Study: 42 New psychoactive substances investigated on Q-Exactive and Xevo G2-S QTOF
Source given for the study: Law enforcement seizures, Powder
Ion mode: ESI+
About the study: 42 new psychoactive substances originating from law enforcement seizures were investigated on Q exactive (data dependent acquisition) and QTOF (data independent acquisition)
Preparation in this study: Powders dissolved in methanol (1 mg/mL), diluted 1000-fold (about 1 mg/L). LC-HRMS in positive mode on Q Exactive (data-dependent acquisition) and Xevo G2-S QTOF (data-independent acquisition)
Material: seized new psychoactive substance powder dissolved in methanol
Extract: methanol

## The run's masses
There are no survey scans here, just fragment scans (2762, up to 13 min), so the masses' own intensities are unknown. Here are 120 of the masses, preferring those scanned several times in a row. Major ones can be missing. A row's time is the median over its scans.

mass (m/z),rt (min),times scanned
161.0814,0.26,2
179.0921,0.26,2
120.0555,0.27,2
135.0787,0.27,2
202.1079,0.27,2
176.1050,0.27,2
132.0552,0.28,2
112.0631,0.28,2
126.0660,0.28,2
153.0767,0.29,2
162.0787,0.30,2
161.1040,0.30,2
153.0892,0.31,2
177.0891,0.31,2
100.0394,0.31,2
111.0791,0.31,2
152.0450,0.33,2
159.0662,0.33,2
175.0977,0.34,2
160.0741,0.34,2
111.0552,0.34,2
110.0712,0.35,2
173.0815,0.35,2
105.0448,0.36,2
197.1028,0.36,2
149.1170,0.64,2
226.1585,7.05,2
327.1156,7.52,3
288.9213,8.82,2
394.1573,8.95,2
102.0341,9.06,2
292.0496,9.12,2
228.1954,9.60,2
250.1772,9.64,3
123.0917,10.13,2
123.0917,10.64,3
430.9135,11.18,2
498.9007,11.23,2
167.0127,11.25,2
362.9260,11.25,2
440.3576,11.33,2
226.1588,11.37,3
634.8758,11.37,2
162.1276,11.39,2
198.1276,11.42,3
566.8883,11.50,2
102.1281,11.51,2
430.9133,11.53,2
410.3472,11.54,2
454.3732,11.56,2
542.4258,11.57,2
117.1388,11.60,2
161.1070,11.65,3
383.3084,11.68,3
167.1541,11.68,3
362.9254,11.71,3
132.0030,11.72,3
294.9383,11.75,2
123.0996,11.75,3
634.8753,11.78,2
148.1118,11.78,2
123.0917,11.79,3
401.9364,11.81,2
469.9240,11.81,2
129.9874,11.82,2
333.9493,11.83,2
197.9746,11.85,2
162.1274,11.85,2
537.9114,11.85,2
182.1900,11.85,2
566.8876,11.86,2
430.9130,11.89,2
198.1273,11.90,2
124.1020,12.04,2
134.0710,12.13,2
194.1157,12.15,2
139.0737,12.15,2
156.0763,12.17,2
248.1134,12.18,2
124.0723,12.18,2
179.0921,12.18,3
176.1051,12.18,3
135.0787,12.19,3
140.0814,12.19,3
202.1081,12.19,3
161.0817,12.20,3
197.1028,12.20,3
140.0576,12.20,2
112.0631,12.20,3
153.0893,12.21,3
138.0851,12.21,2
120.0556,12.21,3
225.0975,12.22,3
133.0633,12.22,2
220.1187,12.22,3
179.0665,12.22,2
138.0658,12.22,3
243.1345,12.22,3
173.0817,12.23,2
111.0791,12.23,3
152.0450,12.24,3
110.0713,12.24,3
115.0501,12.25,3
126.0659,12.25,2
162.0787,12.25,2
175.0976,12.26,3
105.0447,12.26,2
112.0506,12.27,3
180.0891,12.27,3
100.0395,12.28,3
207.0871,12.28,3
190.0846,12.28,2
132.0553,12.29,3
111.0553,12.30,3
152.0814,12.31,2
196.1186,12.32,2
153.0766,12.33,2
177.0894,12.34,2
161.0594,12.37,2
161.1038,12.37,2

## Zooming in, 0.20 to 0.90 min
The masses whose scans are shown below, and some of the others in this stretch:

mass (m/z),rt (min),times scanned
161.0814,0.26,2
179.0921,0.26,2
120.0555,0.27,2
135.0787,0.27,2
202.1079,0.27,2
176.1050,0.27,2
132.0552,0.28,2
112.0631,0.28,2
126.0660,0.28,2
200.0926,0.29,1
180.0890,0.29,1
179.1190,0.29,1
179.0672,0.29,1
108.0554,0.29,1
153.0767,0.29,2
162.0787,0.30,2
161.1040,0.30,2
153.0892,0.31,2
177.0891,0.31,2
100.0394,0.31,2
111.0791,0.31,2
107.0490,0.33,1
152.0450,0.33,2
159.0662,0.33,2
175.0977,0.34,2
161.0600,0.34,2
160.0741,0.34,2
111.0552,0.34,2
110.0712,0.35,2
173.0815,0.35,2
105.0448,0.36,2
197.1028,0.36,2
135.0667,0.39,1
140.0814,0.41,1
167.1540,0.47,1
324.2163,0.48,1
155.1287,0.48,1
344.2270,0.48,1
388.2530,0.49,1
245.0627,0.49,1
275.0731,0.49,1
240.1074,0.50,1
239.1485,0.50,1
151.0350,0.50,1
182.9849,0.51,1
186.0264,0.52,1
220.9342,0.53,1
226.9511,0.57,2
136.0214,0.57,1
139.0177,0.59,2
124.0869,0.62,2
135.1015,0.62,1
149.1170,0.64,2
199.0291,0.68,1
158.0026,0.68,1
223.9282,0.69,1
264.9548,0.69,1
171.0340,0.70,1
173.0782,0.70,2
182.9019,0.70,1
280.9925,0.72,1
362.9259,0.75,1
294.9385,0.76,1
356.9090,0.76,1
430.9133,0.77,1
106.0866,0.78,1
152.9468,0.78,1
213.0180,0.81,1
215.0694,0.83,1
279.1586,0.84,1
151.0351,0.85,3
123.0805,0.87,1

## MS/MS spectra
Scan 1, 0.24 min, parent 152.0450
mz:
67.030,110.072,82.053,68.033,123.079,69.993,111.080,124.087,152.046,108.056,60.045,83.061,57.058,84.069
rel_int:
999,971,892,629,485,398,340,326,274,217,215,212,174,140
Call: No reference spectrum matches. No formula scored well. Neutral losses: CO2 to 108.056. Low-mass fragments fit 83.061 C4H7N2+, 67.030 C3H3N2+, 60.045 C2H6NO+.

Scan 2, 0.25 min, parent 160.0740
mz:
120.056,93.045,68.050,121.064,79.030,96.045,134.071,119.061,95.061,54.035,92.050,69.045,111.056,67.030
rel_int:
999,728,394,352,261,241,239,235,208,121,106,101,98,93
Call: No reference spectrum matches. No formula scored well. Low-mass fragments fit 111.056 C5H7N2O+, 95.061 C5H7N2+, 92.050 C6H6N+, 69.045 C3H5N2+, 68.050 C4H6N+, 67.030 C3H3N2+, 54.035 C3H4N+.

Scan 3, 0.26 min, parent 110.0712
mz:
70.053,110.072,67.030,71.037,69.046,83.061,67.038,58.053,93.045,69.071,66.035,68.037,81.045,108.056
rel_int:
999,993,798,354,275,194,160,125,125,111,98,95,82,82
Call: C5H8N3+; most likely C5H7N3 as [M+H]+. No structure assigned. Confidence 0.90.
Peak formulas, by exact mass:
  66.035 = C4H4N+ loss of CH4N2
  67.030 = C3H3N2+ loss of C2H5N
  69.046 = C3H5N2+ loss of C2H3N
  81.045 = C4H5N2+ loss of CH3N
  83.061 = C4H7N2+ loss of HCN
  93.045 = C5H5N2+ loss of NH3
  110.072 = C5H8N3+ precursor

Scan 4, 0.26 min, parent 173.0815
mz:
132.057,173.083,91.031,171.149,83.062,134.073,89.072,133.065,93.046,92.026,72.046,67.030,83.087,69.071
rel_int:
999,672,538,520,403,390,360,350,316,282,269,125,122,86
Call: Ion formula probably C9H9N4+. Another ion of the same compound would help confirm this. Confidence 0.60.
Peak formulas, by exact mass:
  67.030 = C3H3N2+
  91.031 = C5H3N2+ loss of C4H6N2
  92.026 = C4H2N3+ loss of C5H7N
  93.046 = C5H5N2+ loss of C4H4N2
  132.057 = C7H6N3+ loss of C2H3N
  134.073 = C7H8N3+ loss of C2HN
  173.083 = C9H9N4+ precursor

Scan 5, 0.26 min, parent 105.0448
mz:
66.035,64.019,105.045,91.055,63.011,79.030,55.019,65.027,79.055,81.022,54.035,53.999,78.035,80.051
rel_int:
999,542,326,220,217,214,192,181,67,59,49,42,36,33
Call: Ion formula probably C6H5N2+. Confidence 0.75.
Peak formulas, by exact mass:
  64.019 = C4H2N+ loss of C2H3N
  66.035 = C4H4N+ loss of C2HN
  79.030 = C4H3N2+ loss of C2H2
  105.045 = C6H5N2+ precursor

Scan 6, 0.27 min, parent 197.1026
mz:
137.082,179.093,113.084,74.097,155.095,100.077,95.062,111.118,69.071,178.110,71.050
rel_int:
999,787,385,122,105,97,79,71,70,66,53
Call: C8H13N4O2+; most likely C8H12N4O2 as [M+H]+. No structure assigned. Confidence 0.92.
Peak formulas, by exact mass:
  69.071 = C5H9+
  71.050 = C4H7O+
  95.062 = C5H7N2+
  100.077 = C5H10NO+ loss of C3H3N3O
  137.082 = C6H9N4+ loss of C2H4O2
  179.093 = C8H11N4O+ loss of H2O

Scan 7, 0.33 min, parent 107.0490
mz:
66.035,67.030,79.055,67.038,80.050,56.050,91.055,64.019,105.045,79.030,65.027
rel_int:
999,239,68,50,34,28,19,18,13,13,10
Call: Ion formula probably C7H7O+. Much of the strong signal is not assigned to this ion.

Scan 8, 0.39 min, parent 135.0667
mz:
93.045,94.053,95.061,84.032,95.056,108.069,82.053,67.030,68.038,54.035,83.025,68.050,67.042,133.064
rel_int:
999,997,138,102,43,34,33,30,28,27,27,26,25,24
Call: C6H7N4+; most likely C6H6N4 as [M+H]+. No structure assigned. Confidence 0.87.
Peak formulas, by exact mass:
  93.045 = C5H5N2+ loss of CH2N2
  95.061 = C5H7N2+ loss of CN2

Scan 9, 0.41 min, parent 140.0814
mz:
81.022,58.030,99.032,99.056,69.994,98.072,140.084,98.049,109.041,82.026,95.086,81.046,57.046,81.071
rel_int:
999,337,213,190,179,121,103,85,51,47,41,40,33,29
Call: Composition C6H10N3O+; not identified further. Confidence 0.99.
Peak formulas, by exact mass:
  58.030 = C2H4NO+ loss of C4H6N2
  81.046 = C4H5N2+ loss of C2H5NO
  98.072 = C4H8N3+ loss of C2H2O
  99.056 = C4H7N2O+ loss of C2H3N
  109.041 = C5H5N2O+ loss of CH5N
  140.084 = C6H10N3O+ precursor

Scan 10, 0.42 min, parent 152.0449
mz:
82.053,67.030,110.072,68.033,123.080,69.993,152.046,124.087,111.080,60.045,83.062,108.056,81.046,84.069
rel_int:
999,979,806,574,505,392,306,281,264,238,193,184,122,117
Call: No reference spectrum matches. No formula scored well. Neutral losses: CO2 to 108.056. Low-mass fragments fit 83.062 C4H7N2+, 81.046 C4H5N2+, 67.030 C3H3N2+, 60.045 C2H6NO+.

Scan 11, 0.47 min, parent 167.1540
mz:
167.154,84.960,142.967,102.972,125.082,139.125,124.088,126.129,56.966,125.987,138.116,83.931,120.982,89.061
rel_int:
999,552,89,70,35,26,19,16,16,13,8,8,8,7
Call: Ion formula probably C10H19N2+. This spectrum alone may not be enough to confirm it.

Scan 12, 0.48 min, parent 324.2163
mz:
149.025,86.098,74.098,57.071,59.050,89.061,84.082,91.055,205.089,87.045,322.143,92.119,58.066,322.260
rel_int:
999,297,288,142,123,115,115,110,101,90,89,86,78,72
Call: Ion formula probably C18H30NO4+. Confidence 0.67.
Peak formulas, by exact mass:
  57.071 = C4H9+
  58.066 = C3H8N+
  59.050 = C3H7O+
  74.098 = C4H12N+
  84.082 = C5H10N+
  86.098 = C5H12N+
  87.045 = C4H7O2+
  91.055 = C7H7+
  149.025 = C8H5O3+

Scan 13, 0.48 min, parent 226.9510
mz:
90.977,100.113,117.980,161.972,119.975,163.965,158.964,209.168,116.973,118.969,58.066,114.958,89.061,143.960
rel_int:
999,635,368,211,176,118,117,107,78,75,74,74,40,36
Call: Likely salt cluster ion. This scan alone may not settle the call. Confidence 0.78.

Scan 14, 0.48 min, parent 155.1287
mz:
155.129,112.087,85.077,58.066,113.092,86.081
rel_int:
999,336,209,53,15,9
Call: Tentatively 1,3,6,8-tetrazatricyclo[4.3.1.13,8]undecane, C1CN2CN3CN1CN(C2)C3 or a related isomer (C7H14N4, [M+H]+). Confidence 0.50.
Ranked candidates:
  0.39 1,3,6,8-tetrazatricyclo[4.3.1.13,8]undecane, C1CN2CN3CN1CN(C2)C3 as [M+H]+
  0.08 2-methyl-1,3,5,7-tetrazatricyclo[3.3.1.13,7]decane, CC1N2CN3CN(C2)CN1C3 as [M+H]+
  0.05 1-methyl-3,5,7-triaza-1-azoniatricyclo[3.3.1.13,7]decane, C[N+]12CN3CN(CN(C3)C1)C2 as [M]+
  0.48 other
Peak formulas, by exact mass:
  58.066 = C3H8N+ loss of C4H7N3
  85.077 = C4H9N2+ loss of C3H6N2
  112.087 = C5H10N3+ loss of C2H5N
  155.129 = C7H15N4+ precursor

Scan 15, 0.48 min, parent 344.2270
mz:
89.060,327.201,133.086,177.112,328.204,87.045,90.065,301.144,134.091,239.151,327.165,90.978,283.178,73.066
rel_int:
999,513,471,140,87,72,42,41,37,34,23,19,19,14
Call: Best structure, with high confidence: heptaethylene glycol, OCCOCCOCCOCCOCCOCCOCCO (C14H30O8, [M+NH4]+). Confidence 0.96.
Ranked candidates for C14H30O8 [M+NH4]+:
  0.96 heptaethylene glycol, OCCOCCOCCOCCOCCOCCOCCO
  0.04 other
Peak formulas, by exact mass:
  87.045 = C4H7O2+
  89.060 = C4H9O2+ from *CCOCCO
  133.086 = C6H13O3+ from *CCOCCOCCO
  177.112 = C8H17O4+ from *CCOCCOCCOCCO
  327.201 = C14H31O8+ loss of NH3

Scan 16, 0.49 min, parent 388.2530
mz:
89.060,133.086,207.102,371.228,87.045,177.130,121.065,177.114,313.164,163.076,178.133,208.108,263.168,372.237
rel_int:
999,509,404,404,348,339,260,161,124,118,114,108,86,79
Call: Likely Octaethylene glycol, OCCOCCOCCOCCOCCOCCOCCOCCO (C16H34O9, [M+NH4]+). Confidence 0.83.
Ranked candidates for C16H34O9 [M+NH4]+:
  0.83 Octaethylene glycol, OCCOCCOCCOCCOCCOCCOCCOCCO
  0.17 other
Peak formulas, by exact mass:
  87.045 = C4H7O2+
  89.060 = C4H9O2+ from *CCOCCO
  121.065 = C8H9O+
  133.086 = C6H13O3+ from *CCOCCOCCO
  163.076 = C10H11O2+
  177.114 = C8H17O4+ from *CCOCCOCCOCCO
  177.130 = C12H17O+
  207.102 = C12H15O3+
  371.228 = C16H35O9+ loss of NH3

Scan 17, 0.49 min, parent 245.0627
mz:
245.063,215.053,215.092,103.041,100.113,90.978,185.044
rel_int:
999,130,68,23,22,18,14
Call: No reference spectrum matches. No formula scored well. Neutral losses: CH2O to 215.053.

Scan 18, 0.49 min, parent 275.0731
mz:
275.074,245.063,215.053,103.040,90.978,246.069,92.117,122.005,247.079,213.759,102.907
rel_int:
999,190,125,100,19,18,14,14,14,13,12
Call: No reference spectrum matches. Ranked ion formulas (unconfirmed): C15H15O3S+ 0.64. If right, neutral C15H14O3S, [M+H]+. Assuming C15H15O3S+: fragments: 247.079 C14H15O2S+, 245.063 C14H13O2S+, 215.053 C13H11OS+, 103.040 C4H7O3+. Neutral losses: CH2O to 245.063, C2H4O2 to 215.053.

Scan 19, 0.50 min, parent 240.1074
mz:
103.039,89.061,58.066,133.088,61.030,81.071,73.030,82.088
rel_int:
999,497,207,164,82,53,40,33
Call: Ion formula probably C8H18NO7+. This spectrum alone may not be enough to confirm it. Confidence 0.77.
Peak formulas, by exact mass:
  61.030 = C2H5O2+
  81.071 = C6H9+
  89.061 = C4H9O2+
  103.039 = C4H7O3+
  133.088 = C6H13O3+

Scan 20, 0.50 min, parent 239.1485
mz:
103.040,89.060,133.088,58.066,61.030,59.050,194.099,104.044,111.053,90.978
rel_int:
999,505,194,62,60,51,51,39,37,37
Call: Tentatively pentaethylene glycol, OCCOCCOCCOCCOCCO (C10H22O6, [M+H]+). Confidence 0.51.
Ranked candidates for C10H22O6 [M+H]+:
  0.51 pentaethylene glycol, OCCOCCOCCOCCOCCO
  0.49 other
Peak formulas, by exact mass:
  59.050 = C3H7O+
  61.030 = C2H5O2+
  89.060 = C4H9O2+
  103.040 = C4H7O3+
  133.088 = C6H13O3+

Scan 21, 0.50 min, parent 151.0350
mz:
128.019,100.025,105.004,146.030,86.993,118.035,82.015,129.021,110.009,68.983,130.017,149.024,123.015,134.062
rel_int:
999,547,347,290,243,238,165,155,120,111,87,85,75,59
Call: Probably not a sample metabolite as such: magnesium adduct ion, MgC5H7N2O2+. Confidence 0.79.

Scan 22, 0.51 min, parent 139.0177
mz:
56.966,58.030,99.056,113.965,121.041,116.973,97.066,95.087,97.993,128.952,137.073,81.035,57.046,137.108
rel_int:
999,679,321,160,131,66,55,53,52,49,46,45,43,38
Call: Probably not a sample metabolite as such: calcium adduct ion, CaC4H7N2O+. This scan alone may not settle the call. Confidence 0.77.

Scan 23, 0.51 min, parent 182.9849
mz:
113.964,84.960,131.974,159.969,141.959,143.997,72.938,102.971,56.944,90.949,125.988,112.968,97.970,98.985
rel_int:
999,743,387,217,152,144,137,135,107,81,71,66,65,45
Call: Likely inorganic or metal-containing ion. Confidence 0.80.

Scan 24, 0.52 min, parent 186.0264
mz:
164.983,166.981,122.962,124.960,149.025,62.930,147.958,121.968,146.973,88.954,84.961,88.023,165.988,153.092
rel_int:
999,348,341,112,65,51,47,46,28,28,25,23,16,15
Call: Likely inorganic or metal-containing ion. Confidence 0.80.

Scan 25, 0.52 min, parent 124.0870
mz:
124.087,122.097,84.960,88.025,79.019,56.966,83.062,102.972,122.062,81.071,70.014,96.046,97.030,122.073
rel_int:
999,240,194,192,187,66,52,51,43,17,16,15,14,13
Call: Ion formula probably C6H10N3+.

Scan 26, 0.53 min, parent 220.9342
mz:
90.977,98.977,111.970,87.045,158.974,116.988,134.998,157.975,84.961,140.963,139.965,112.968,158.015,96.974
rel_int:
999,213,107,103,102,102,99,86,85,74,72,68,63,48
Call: Likely inorganic or metal-containing ion. Confidence 0.80.

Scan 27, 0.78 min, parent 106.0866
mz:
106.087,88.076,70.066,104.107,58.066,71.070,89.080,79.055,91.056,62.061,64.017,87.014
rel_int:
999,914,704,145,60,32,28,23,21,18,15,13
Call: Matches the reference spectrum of Diethanolamine. Formula C4H11NO2, ion [M+H]+, structure N(CCO)CCO. Regioisomers cannot be ruled out by MS2.
Peak formulas, by exact mass:
  62.061 = C2H8NO+ loss of C2H4O
  70.066 = C4H8N+ loss of 2 H2O
  88.076 = C4H10NO+ loss of H2O
  106.087 = C4H12NO2+ precursor

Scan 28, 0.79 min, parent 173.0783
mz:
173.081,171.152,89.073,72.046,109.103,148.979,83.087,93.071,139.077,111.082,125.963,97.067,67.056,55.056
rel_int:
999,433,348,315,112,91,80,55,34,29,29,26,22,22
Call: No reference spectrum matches. No formula scored well.

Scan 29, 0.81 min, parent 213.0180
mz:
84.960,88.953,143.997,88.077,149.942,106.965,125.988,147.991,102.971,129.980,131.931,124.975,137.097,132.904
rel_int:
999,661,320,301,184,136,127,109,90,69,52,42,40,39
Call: Likely inorganic or metal-containing ion. Confidence 0.80.

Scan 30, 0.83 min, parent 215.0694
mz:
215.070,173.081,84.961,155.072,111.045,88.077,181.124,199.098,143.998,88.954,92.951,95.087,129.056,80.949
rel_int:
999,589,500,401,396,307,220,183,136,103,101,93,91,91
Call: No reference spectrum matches. No formula scored well. Low-mass fragments fit 95.087 C7H11+, 88.077 C4H10NO+.

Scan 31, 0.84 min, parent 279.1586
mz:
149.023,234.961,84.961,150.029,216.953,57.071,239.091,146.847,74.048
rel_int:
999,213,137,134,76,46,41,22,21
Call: C16H23O4+; most likely C16H22O4 as [M+H]+. No structure assigned. Confidence 1.00.
Peak formulas, by exact mass:
  57.071 = C4H9+
  149.023 = C8H5O3+

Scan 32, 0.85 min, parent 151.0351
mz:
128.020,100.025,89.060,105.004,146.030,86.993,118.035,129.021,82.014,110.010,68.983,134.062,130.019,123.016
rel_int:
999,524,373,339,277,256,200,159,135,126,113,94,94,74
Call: Probably not a sample metabolite as such: magnesium adduct ion, MgC5H7N2O2+. Confidence 0.79.

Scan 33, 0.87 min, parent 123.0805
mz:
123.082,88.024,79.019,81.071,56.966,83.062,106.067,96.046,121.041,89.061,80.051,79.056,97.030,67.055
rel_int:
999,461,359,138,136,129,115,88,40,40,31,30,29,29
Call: C8H11O+; most likely C8H10O as [M+H]+. No structure assigned.

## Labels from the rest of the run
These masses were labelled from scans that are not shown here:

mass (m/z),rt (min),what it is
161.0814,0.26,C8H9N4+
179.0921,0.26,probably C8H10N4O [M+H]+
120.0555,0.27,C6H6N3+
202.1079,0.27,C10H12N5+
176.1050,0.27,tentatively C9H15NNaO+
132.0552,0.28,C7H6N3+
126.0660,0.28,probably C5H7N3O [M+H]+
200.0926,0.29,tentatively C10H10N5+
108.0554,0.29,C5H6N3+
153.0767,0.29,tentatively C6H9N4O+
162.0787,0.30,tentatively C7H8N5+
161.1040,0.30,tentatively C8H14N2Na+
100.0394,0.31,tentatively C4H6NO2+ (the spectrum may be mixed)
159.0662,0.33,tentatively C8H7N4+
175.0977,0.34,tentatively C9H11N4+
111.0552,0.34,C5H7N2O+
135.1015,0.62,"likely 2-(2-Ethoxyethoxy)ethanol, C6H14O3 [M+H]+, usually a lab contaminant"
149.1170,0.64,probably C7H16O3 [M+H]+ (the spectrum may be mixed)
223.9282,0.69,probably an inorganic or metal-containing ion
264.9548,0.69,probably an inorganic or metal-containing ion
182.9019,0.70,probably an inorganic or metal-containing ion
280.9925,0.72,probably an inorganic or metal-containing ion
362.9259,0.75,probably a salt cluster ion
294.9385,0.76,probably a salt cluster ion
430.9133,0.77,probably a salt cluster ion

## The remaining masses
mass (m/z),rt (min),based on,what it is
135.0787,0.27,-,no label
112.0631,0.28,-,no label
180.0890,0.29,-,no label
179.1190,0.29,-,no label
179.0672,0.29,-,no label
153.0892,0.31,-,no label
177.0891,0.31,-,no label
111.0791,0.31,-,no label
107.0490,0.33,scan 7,tentatively C7H7O+ (the spectrum may be mixed)
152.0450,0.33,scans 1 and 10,no label
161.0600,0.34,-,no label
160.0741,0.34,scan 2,no label
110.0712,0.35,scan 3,probably C5H7N3 [M+H]+
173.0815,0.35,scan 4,tentatively C9H9N4+
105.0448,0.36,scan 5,tentatively C6H5N2+
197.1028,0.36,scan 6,probably C8H12N4O2 [M+H]+
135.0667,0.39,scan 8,probably C6H6N4 [M+H]+
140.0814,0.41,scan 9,C6H10N3O+
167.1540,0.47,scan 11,tentatively C10H19N2+
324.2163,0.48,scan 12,tentatively C18H30NO4+
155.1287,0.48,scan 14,"tentatively 1,3,6,8-tetrazatricyclo[4.3.1.13,8]undecane or an isomer, C7H14N4 [M+H]+, usually a lab contaminant"
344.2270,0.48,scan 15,"heptaethylene glycol, C14H30O8 [M+NH4]+, usually a lab contaminant"
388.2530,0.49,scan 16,"likely Octaethylene glycol, C16H34O9 [M+NH4]+, usually a lab contaminant"
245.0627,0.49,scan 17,no label
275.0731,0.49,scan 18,no label
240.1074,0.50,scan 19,tentatively C8H18NO7+
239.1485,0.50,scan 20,"tentatively pentaethylene glycol, C10H22O6 [M+H]+, usually a lab contaminant"
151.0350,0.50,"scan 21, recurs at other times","probably a magnesium adduct ion (perhaps background, or a peak's tail)"
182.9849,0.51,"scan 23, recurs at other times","probably an inorganic or metal-containing ion (perhaps background, or a peak's tail)"
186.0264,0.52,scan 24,probably an inorganic or metal-containing ion
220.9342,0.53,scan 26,probably an inorganic or metal-containing ion
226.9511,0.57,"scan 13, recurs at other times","probably a salt cluster ion (perhaps background, or a peak's tail)"
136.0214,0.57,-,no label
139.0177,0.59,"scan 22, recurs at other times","probably a calcium adduct ion (perhaps background, or a peak's tail)"
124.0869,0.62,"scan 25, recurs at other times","tentatively C6H10N3+ (perhaps background, or a peak's tail)"
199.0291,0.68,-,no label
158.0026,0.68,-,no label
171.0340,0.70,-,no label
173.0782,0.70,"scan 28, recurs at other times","no label (perhaps background, or a peak's tail)"
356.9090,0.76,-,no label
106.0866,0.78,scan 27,"putatively Diethanolamine, C4H11NO2 [M+H]+, usually a lab contaminant"
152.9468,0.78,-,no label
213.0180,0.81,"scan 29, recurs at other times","probably an inorganic or metal-containing ion (perhaps background, or a peak's tail)"
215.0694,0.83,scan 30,no label
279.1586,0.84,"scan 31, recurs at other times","probably C16H22O4 [M+H]+ (perhaps background, or a peak's tail)"
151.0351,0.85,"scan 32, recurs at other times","probably a magnesium adduct ion (perhaps background, or a peak's tail)"
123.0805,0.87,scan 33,probably C8H10O [M+H]+